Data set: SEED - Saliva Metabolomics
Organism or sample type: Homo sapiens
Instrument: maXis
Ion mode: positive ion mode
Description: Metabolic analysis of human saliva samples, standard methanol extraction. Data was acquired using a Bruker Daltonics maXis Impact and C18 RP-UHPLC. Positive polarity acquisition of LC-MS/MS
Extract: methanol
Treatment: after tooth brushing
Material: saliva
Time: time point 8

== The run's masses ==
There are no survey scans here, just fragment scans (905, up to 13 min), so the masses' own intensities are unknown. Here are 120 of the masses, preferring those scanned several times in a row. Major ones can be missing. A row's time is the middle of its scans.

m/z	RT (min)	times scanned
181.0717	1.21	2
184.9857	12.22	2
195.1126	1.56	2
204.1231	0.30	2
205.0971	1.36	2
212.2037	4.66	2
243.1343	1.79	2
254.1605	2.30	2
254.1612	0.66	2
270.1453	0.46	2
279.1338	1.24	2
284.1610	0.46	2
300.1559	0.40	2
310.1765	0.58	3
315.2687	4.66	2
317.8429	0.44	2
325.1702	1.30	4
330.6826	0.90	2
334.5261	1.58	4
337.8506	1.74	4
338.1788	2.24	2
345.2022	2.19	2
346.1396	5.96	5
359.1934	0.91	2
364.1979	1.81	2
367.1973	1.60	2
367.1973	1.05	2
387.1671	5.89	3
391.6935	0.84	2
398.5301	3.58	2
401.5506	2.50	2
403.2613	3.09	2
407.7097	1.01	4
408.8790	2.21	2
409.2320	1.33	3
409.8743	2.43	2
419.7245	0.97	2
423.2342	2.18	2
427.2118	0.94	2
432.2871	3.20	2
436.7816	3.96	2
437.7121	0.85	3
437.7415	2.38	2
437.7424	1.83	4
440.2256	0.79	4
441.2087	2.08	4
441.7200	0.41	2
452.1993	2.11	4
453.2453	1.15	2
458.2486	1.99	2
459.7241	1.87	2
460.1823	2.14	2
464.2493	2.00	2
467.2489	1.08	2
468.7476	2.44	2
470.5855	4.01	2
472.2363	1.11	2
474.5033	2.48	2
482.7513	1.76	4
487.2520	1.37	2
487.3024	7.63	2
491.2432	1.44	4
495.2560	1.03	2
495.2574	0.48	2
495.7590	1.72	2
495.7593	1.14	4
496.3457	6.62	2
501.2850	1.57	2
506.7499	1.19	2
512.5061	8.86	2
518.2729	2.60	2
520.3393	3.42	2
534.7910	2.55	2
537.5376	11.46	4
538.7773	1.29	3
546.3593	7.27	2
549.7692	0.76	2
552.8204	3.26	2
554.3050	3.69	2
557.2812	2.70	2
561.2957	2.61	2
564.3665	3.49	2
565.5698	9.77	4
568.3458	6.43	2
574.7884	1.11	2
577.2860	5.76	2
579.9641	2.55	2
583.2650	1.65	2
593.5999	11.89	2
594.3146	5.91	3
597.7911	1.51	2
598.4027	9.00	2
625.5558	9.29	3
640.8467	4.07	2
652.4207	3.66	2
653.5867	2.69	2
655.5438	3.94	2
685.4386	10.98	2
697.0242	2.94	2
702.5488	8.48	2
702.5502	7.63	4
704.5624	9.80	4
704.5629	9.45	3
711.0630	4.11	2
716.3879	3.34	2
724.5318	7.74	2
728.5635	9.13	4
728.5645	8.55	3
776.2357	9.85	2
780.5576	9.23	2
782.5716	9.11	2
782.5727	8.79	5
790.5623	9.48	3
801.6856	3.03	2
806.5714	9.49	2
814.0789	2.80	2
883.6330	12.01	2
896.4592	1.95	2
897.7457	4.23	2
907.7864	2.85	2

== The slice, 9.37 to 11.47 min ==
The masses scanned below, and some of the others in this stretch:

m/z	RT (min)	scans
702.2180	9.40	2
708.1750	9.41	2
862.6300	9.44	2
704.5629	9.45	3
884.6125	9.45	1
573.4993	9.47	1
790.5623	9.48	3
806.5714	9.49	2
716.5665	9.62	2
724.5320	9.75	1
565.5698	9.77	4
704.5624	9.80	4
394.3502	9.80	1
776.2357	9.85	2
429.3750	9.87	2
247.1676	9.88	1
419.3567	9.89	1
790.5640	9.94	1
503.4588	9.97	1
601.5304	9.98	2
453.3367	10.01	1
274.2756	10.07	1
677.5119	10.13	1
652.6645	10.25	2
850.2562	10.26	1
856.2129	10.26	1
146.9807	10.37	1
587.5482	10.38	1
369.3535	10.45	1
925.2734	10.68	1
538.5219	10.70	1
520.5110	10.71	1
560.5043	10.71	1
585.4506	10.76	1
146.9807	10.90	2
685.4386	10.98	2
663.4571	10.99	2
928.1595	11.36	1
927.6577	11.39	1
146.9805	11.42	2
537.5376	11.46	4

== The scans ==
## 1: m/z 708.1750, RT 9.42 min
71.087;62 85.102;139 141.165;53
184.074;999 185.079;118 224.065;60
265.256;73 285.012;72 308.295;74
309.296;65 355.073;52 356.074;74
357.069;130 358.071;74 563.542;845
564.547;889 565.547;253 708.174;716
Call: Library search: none. Formula: undetermined. Low-mass fragments fit 141.165 C10H21+, 85.102 C6H13+, 71.087 C5H11+.

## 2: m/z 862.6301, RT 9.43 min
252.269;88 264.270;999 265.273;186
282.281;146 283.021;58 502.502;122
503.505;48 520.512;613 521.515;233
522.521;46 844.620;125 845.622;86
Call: Lipid Hex2Cer 18:1;O2/16:0 (C46H87NO13, [M+H]+), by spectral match. Double-bond positions are not determined. Compound class: dihexosylceramide.
Annotated peaks: m/z 252.269 C17H34N+; m/z 264.270 C18H34N+; m/z 282.281 C18H36NO+; m/z 502.502 C34H64NO+; m/z 520.512 C34H66NO2+; m/z 844.620 C46H86NO12+ loss of H2O

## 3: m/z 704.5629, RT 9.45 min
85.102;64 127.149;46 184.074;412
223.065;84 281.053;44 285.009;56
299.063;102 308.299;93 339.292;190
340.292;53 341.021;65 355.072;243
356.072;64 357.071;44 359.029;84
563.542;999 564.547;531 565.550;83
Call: Best ion formula, uncertain: C39H79NO7P+. Confidence 0.87. Class: Glycerophospholipids.
Annotated peaks: m/z 85.102 C6H13+; m/z 127.149 C9H19+; m/z 563.542 C37H71O3+ loss of C2H8NO4P

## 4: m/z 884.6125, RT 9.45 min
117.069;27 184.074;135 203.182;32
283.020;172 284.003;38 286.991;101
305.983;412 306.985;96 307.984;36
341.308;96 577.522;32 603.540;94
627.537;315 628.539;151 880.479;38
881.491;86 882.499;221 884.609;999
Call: Elutes with scan 2, and the two masses fit one molecule, C46H87NO13, as [M+H]+ there and [M+Na]+ here. From this scan alone: Best ion formula, uncertain: C48H87NO11P+. A better scan would help confirm this. Confidence 0.73.
Annotated peaks: m/z 117.069 C9H9+; m/z 283.020 C8H12O9P+; m/z 307.984 C8H7NO10P+; m/z 341.308 C21H41O3+; m/z 577.522 C37H69O4+; m/z 603.540 C39H71O4+; m/z 627.537 C41H71O4+; m/z 884.609 precursor

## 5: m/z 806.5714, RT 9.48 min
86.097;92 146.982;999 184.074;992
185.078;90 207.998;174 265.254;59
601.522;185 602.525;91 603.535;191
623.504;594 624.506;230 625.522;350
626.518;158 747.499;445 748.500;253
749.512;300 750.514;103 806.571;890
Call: Composition C46H81NO8P+; not identified further. Confidence 0.95. Class: Glycerophospholipids.
Annotated peaks: m/z 86.097 C5H12N+; m/z 207.998 C5H7NO6P+; m/z 265.254 C18H33O+; m/z 601.522 C39H69O4+; m/z 603.535 C39H71O4+; m/z 747.499 C43H72O8P+ loss of C3H9N; m/z 749.512 C43H74O8P+ loss of C3H7N; m/z 806.571 precursor

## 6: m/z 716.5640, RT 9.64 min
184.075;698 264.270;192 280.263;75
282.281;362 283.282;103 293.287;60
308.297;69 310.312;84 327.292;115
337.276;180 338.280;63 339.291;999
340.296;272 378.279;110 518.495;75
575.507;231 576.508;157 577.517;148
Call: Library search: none. Formula candidates: C40H78NO9+, score 0.17; C47H74NO4+, score 0.09.

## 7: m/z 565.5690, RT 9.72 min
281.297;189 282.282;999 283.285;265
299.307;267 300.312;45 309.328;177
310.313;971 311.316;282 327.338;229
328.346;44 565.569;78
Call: Likely N-[2-(hexadecanoylamino)ethyl]octadecanamide, CCCCCCCCCCCCCCCCCC(=O)NCCNC(=O)CCCCCCCCCCCCCCC or a close isomer (C36H72N2O2, [M+H]+). Confidence 0.73.
Annotated peaks: m/z 281.297 C18H37N2+; m/z 282.282 C18H36NO+; m/z 299.307 C18H39N2O+; m/z 309.328 C20H41N2+; m/z 310.313 C20H40NO+; m/z 327.338 C20H43N2O+; m/z 565.569 precursor

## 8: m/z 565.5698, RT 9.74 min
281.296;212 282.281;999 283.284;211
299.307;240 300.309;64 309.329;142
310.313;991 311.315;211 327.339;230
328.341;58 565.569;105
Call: [M+H]+ of C36H72N2O2; a weak lead is N-[2-(hexadecanoylamino)ethyl]octadecanamide, CCCCCCCCCCCCCCCCCC(=O)NCCNC(=O)CCCCCCCCCCCCCCC or something close to it. A better scan would help confirm this. Confidence 0.69.
Annotated peaks: m/z 281.296 C18H37N2+; m/z 282.281 C18H36NO+; m/z 299.307 C18H39N2O+; m/z 309.329 C20H41N2+; m/z 310.313 C20H40NO+; m/z 327.339 C20H43N2O+; m/z 565.569 precursor

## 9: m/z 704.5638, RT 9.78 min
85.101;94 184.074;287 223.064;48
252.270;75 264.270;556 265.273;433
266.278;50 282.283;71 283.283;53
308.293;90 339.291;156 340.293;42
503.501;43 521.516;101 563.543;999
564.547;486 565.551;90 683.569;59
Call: Composition C39H79NO7P+; not identified further. Confidence 0.97. Class: Glycerophospholipids. A better scan would help confirm this.
Annotated peaks: m/z 85.101 C6H13+; m/z 252.270 C17H34N+; m/z 264.270 C18H34N+; m/z 308.293 C20H38NO+; m/z 339.291 C21H39O3+; m/z 563.543 C37H71O3+ loss of C2H8NO4P

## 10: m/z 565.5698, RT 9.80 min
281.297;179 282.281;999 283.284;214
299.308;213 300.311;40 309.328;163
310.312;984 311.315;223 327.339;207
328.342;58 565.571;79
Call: Likely N-[2-(hexadecanoylamino)ethyl]octadecanamide, CCCCCCCCCCCCCCCCCC(=O)NCCNC(=O)CCCCCCCCCCCCCCC or a close isomer (C36H72N2O2, [M+H]+). Confidence 0.73. Class: Fatty Acyls.
Annotated peaks: m/z 281.297 C18H37N2+; m/z 282.281 C18H36NO+; m/z 299.308 C18H39N2O+; m/z 309.328 C20H41N2+; m/z 310.312 C20H40NO+; m/z 327.339 C20H43N2O+; m/z 565.571 precursor

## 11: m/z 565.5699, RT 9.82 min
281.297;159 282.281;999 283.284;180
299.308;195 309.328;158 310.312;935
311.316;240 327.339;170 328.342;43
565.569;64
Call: Likely N-[2-(hexadecanoylamino)ethyl]octadecanamide, CCCCCCCCCCCCCCCCCC(=O)NCCNC(=O)CCCCCCCCCCCCCCC or a close isomer (C36H72N2O2, [M+H]+). Confidence 0.73. Class: Fatty Acyls.
Annotated peaks: m/z 281.297 C18H37N2+; m/z 282.281 C18H36NO+; m/z 299.308 C18H39N2O+; m/z 309.328 C20H41N2+; m/z 310.312 C20H40NO+; m/z 327.339 C20H43N2O+; m/z 565.569 precursor

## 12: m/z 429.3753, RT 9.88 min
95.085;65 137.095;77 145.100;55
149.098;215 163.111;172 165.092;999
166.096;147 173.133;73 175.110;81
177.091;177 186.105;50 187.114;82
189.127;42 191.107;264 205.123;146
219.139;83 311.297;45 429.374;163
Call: Ion C29H49O2+, likely [M+H]+ of C29H48O2; structure open. Confidence 0.71. Class: Prenol lipids.
Annotated peaks: m/z 95.085 C7H11+; m/z 137.095 C9H13O+; m/z 145.100 C11H13+; m/z 149.098 C10H13O+; m/z 163.111 C11H15O+; m/z 165.092 C10H13O2+; m/z 173.133 C13H17+; m/z 175.110 C12H15O+; m/z 177.091 C11H13O2+; m/z 187.114 C13H15O+; m/z 189.127 C13H17O+; m/z 191.107 C12H15O2+; m/z 205.123 C13H17O2+; m/z 219.139 C14H19O2+; m/z 311.297 C20H39O2+ loss of C9H10; m/z 429.374 precursor

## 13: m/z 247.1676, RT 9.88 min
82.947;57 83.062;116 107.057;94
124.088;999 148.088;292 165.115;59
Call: Best ion formula, uncertain: C12H19N6+. Confidence 0.74.
Annotated peaks: m/z 83.062 C4H7N2+ loss of C8H12N4; m/z 124.088 C6H10N3+ loss of C6H9N3; m/z 148.088 C8H10N3+ loss of C4H9N3; m/z 165.115 C8H13N4+ loss of C4H6N2

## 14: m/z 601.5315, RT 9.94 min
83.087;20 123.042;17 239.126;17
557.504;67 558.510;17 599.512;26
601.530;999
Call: Likely inorganic or metal-containing ion. A better scan would help confirm this. Confidence 0.78.

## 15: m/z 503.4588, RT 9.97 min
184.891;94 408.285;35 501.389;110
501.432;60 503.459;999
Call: Composition C30H60N2NaO2+; not identified further. This ion alone may not settle the call.

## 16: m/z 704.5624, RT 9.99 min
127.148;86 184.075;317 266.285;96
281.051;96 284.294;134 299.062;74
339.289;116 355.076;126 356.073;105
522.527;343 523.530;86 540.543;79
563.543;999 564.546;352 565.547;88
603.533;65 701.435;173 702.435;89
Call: Best ion formula, uncertain: C39H79NO7P+. Confidence 0.76. Class: Glycerophospholipids.
Annotated peaks: m/z 127.148 C9H19+; m/z 266.285 C18H36N+; m/z 284.294 C18H38NO+; m/z 339.289 C21H39O3+; m/z 522.527 C34H68NO2+ loss of C5H11O5P; m/z 563.543 C37H71O3+ loss of C2H8NO4P; m/z 603.533 C39H71O4+

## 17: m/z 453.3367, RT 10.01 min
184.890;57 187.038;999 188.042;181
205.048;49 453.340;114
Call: Best ion formula, uncertain: C28H46NaO3+. Confidence 0.58.
Ranked candidates for C28H46O3 [M+Na]+: Cc1c(O)cc2c(c1C=O)OC(C)(CCCC(C)CCCC(C)CCCC(C)C)CC2, p=11%; Cc1cc(O)c(C=O)c2c1OC(C)(CCCC(C)CCCC(C)CCCC(C)C)CC2, p=10%; CC(=O)c1c(O)ccc2c1OC(C)(CCCC(C)CCCC(C)CCCC(C)C)CC2, p=6%; CC(=O)c1cc2c(cc1O)OC(C)(CCCC(C)CCCC(C)CCCC(C)C)CC2, p=4%; something else, p=69%

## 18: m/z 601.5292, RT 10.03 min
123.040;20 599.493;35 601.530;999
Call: Likely inorganic or metal-containing ion. A better scan would help confirm this. Confidence 0.78.

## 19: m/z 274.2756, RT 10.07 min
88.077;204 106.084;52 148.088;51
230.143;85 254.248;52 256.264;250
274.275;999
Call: Ion C16H36NO2+, likely [M+H]+ of C16H35NO2; structure open. Confidence 0.73. Class: Fatty Acyls.
Annotated peaks: m/z 88.077 C4H10NO+ loss of C12H26O; m/z 106.084 C4H12NO2+ loss of C12H24; m/z 256.264 C16H34NO+ loss of H2O; m/z 274.275 precursor

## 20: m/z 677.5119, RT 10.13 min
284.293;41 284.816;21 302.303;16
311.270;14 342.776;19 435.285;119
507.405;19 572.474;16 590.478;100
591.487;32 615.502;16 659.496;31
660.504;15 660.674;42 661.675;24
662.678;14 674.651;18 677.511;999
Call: Ion C37H70N2NaO7+, likely [M+Na]+ of C37H70N2O7; structure open. A better scan would help confirm this. Confidence 0.88.
Annotated peaks: m/z 284.293 C18H38NO+; m/z 302.303 C18H40NO2+; m/z 435.285 C22H40N2NaO5+; m/z 659.496 C37H68N2NaO6+ loss of H2O; m/z 677.511 precursor
Ranked candidates for C37H70N2O7 [M+Na]+: CC(C)CCCCCCCCCCCC(=O)OC(CCCCCCCCCCCC(C)C)CC(=O)NCC(=O)NC(CO)C(=O)O, p=39%; NAGlySer 15:0/17:0, CCCCCCCCCCCCCCC(=O)OC(CCCCCCCC)CCCCCCCC(=O)NCC(=O)NC(CO)C(=O)O, p=6%; CCCC(C)CCCCCCCCCC(CC(=O)NCC(=O)NC(CO)C(=O)O)OC(=O)CCCCCCCCCCCC(C)C, p=4%; something else, p=51%

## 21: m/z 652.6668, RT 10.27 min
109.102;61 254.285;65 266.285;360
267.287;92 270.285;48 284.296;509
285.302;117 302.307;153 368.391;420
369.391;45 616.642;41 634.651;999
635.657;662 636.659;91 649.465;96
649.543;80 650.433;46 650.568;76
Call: Likely the lipid Cer 42:0;O2 (C42H85NO3, [M+H]+). Confidence 0.77.
Annotated peaks: m/z 109.102 C8H13+; m/z 254.285 C17H36N+; m/z 266.285 C18H36N+; m/z 284.296 C18H38NO+; m/z 302.307 C18H40NO2+; m/z 368.391 C24H50NO+; m/z 616.642 C42H82NO+ loss of 2 H2O; m/z 634.651 C42H84NO2+ loss of H2O

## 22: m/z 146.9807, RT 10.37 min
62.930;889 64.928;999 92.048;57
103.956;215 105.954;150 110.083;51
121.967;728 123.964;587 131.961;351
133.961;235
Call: Likely inorganic or metal-containing ion. Confidence 0.80.

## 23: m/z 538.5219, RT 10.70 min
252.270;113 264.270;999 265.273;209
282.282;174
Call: [M+H]+ of Cer 18:1;O2/16:0, C34H67NO3 (rule-based lipid annotation). Double-bond positions are not determined.
Annotated peaks: m/z 252.270 C17H34N+; m/z 264.270 C18H34N+; m/z 282.282 C18H36NO+

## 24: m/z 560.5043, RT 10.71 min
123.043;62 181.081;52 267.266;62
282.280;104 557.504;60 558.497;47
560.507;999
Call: Comes out with scan 23, and the two masses fit one molecule, C34H67NO3, as [M+H]+ there and [M+Na]+ here. Likely the lipid Cer 34:1;O2 (C34H67NO3, [M+Na]+). This ion alone may not settle the call. Confidence 0.73.
Annotated peaks: m/z 181.081 C8H14NaO3+; m/z 267.266 C18H35O+; m/z 282.280 C18H36NO+; m/z 560.507 precursor

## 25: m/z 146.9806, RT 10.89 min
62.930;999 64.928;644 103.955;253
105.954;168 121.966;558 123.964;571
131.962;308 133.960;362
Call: Likely inorganic or metal-containing ion. Confidence 0.80.

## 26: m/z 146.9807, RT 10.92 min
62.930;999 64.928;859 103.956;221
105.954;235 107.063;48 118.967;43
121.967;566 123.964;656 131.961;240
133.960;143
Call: Likely inorganic or metal-containing ion. Confidence 0.80.

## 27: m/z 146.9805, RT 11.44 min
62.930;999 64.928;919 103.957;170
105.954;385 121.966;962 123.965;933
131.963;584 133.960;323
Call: Likely inorganic or metal-containing ion. Confidence 0.80.

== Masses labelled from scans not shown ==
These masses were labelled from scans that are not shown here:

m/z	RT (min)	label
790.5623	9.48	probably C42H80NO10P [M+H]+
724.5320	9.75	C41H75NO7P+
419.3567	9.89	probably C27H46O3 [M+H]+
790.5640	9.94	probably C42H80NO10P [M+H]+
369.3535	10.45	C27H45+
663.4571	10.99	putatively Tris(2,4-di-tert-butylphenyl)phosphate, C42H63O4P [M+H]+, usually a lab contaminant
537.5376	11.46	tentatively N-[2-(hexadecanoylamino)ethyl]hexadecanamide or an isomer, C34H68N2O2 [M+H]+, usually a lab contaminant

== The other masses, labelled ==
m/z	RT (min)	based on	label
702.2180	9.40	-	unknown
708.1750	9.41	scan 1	unknown
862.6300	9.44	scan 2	putatively Hex2Cer 18:1;O2/16:0, C46H87NO13 [M+H]+
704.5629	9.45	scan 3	tentatively C39H79NO7P+
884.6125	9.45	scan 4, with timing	tentatively C48H87NO11P+, though it may just be [M+Na]+ of the molecule that gives 862.6300 (putatively Hex2Cer 18:1;O2/16:0)
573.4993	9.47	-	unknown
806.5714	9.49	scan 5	C46H81NO8P+
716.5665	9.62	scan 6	unknown
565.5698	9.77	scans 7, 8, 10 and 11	likely N-[2-(hexadecanoylamino)ethyl]octadecanamide or an isomer, C36H72N2O2 [M+H]+, usually a lab contaminant
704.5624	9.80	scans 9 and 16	probably C39H79NO7P+
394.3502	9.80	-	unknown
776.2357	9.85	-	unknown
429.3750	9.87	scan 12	probably C29H48O2 [M+H]+
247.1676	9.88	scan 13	tentatively C12H19N6+
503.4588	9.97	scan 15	probably C30H60N2NaO2+
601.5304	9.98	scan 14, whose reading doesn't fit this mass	unknown
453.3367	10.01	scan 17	tentatively C28H46NaO3+
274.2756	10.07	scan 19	probably C16H35NO2 [M+H]+
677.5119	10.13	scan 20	probably C37H70N2O7 [M+Na]+
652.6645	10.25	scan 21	likely Cer 42:0;O2, C42H85NO3 [M+H]+
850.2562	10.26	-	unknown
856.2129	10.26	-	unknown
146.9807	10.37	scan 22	probably an inorganic or metal-containing ion
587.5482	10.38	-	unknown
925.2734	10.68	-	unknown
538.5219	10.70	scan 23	Cer 18:1;O2/16:0, C34H67NO3 [M+H]+
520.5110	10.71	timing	probably [M+H-H2O]+ of the molecule that gives 538.5219 (Cer 18:1;O2/16:0)
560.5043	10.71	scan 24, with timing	probably [M+Na]+ of the molecule that gives 538.5219 (Cer 18:1;O2/16:0)
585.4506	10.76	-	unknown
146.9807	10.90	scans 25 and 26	probably an inorganic or metal-containing ion
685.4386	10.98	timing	probably [M+Na]+ of the molecule that gives 663.4571 (putatively Tris(2,4-di-tert-butylphenyl)phosphate), usually a lab contaminant
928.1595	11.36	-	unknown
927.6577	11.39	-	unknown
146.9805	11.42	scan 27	probably an inorganic or metal-containing ion

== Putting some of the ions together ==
- At 10.70 min, 3 masses probably come from one molecule, Cer 18:1;O2/16:0 (C34H67NO3): 538.5219 [M+H]+, 560.5043 [M+Na]+ and 520.5110 [M+H-H2O]+.
- At 10.99 min, 2 masses probably come from one molecule, putatively Tris(2,4-di-tert-butylphenyl)phosphate (C42H63O4P), usually a lab contaminant: 663.4571 [M+H]+ and 685.4386 [M+Na]+.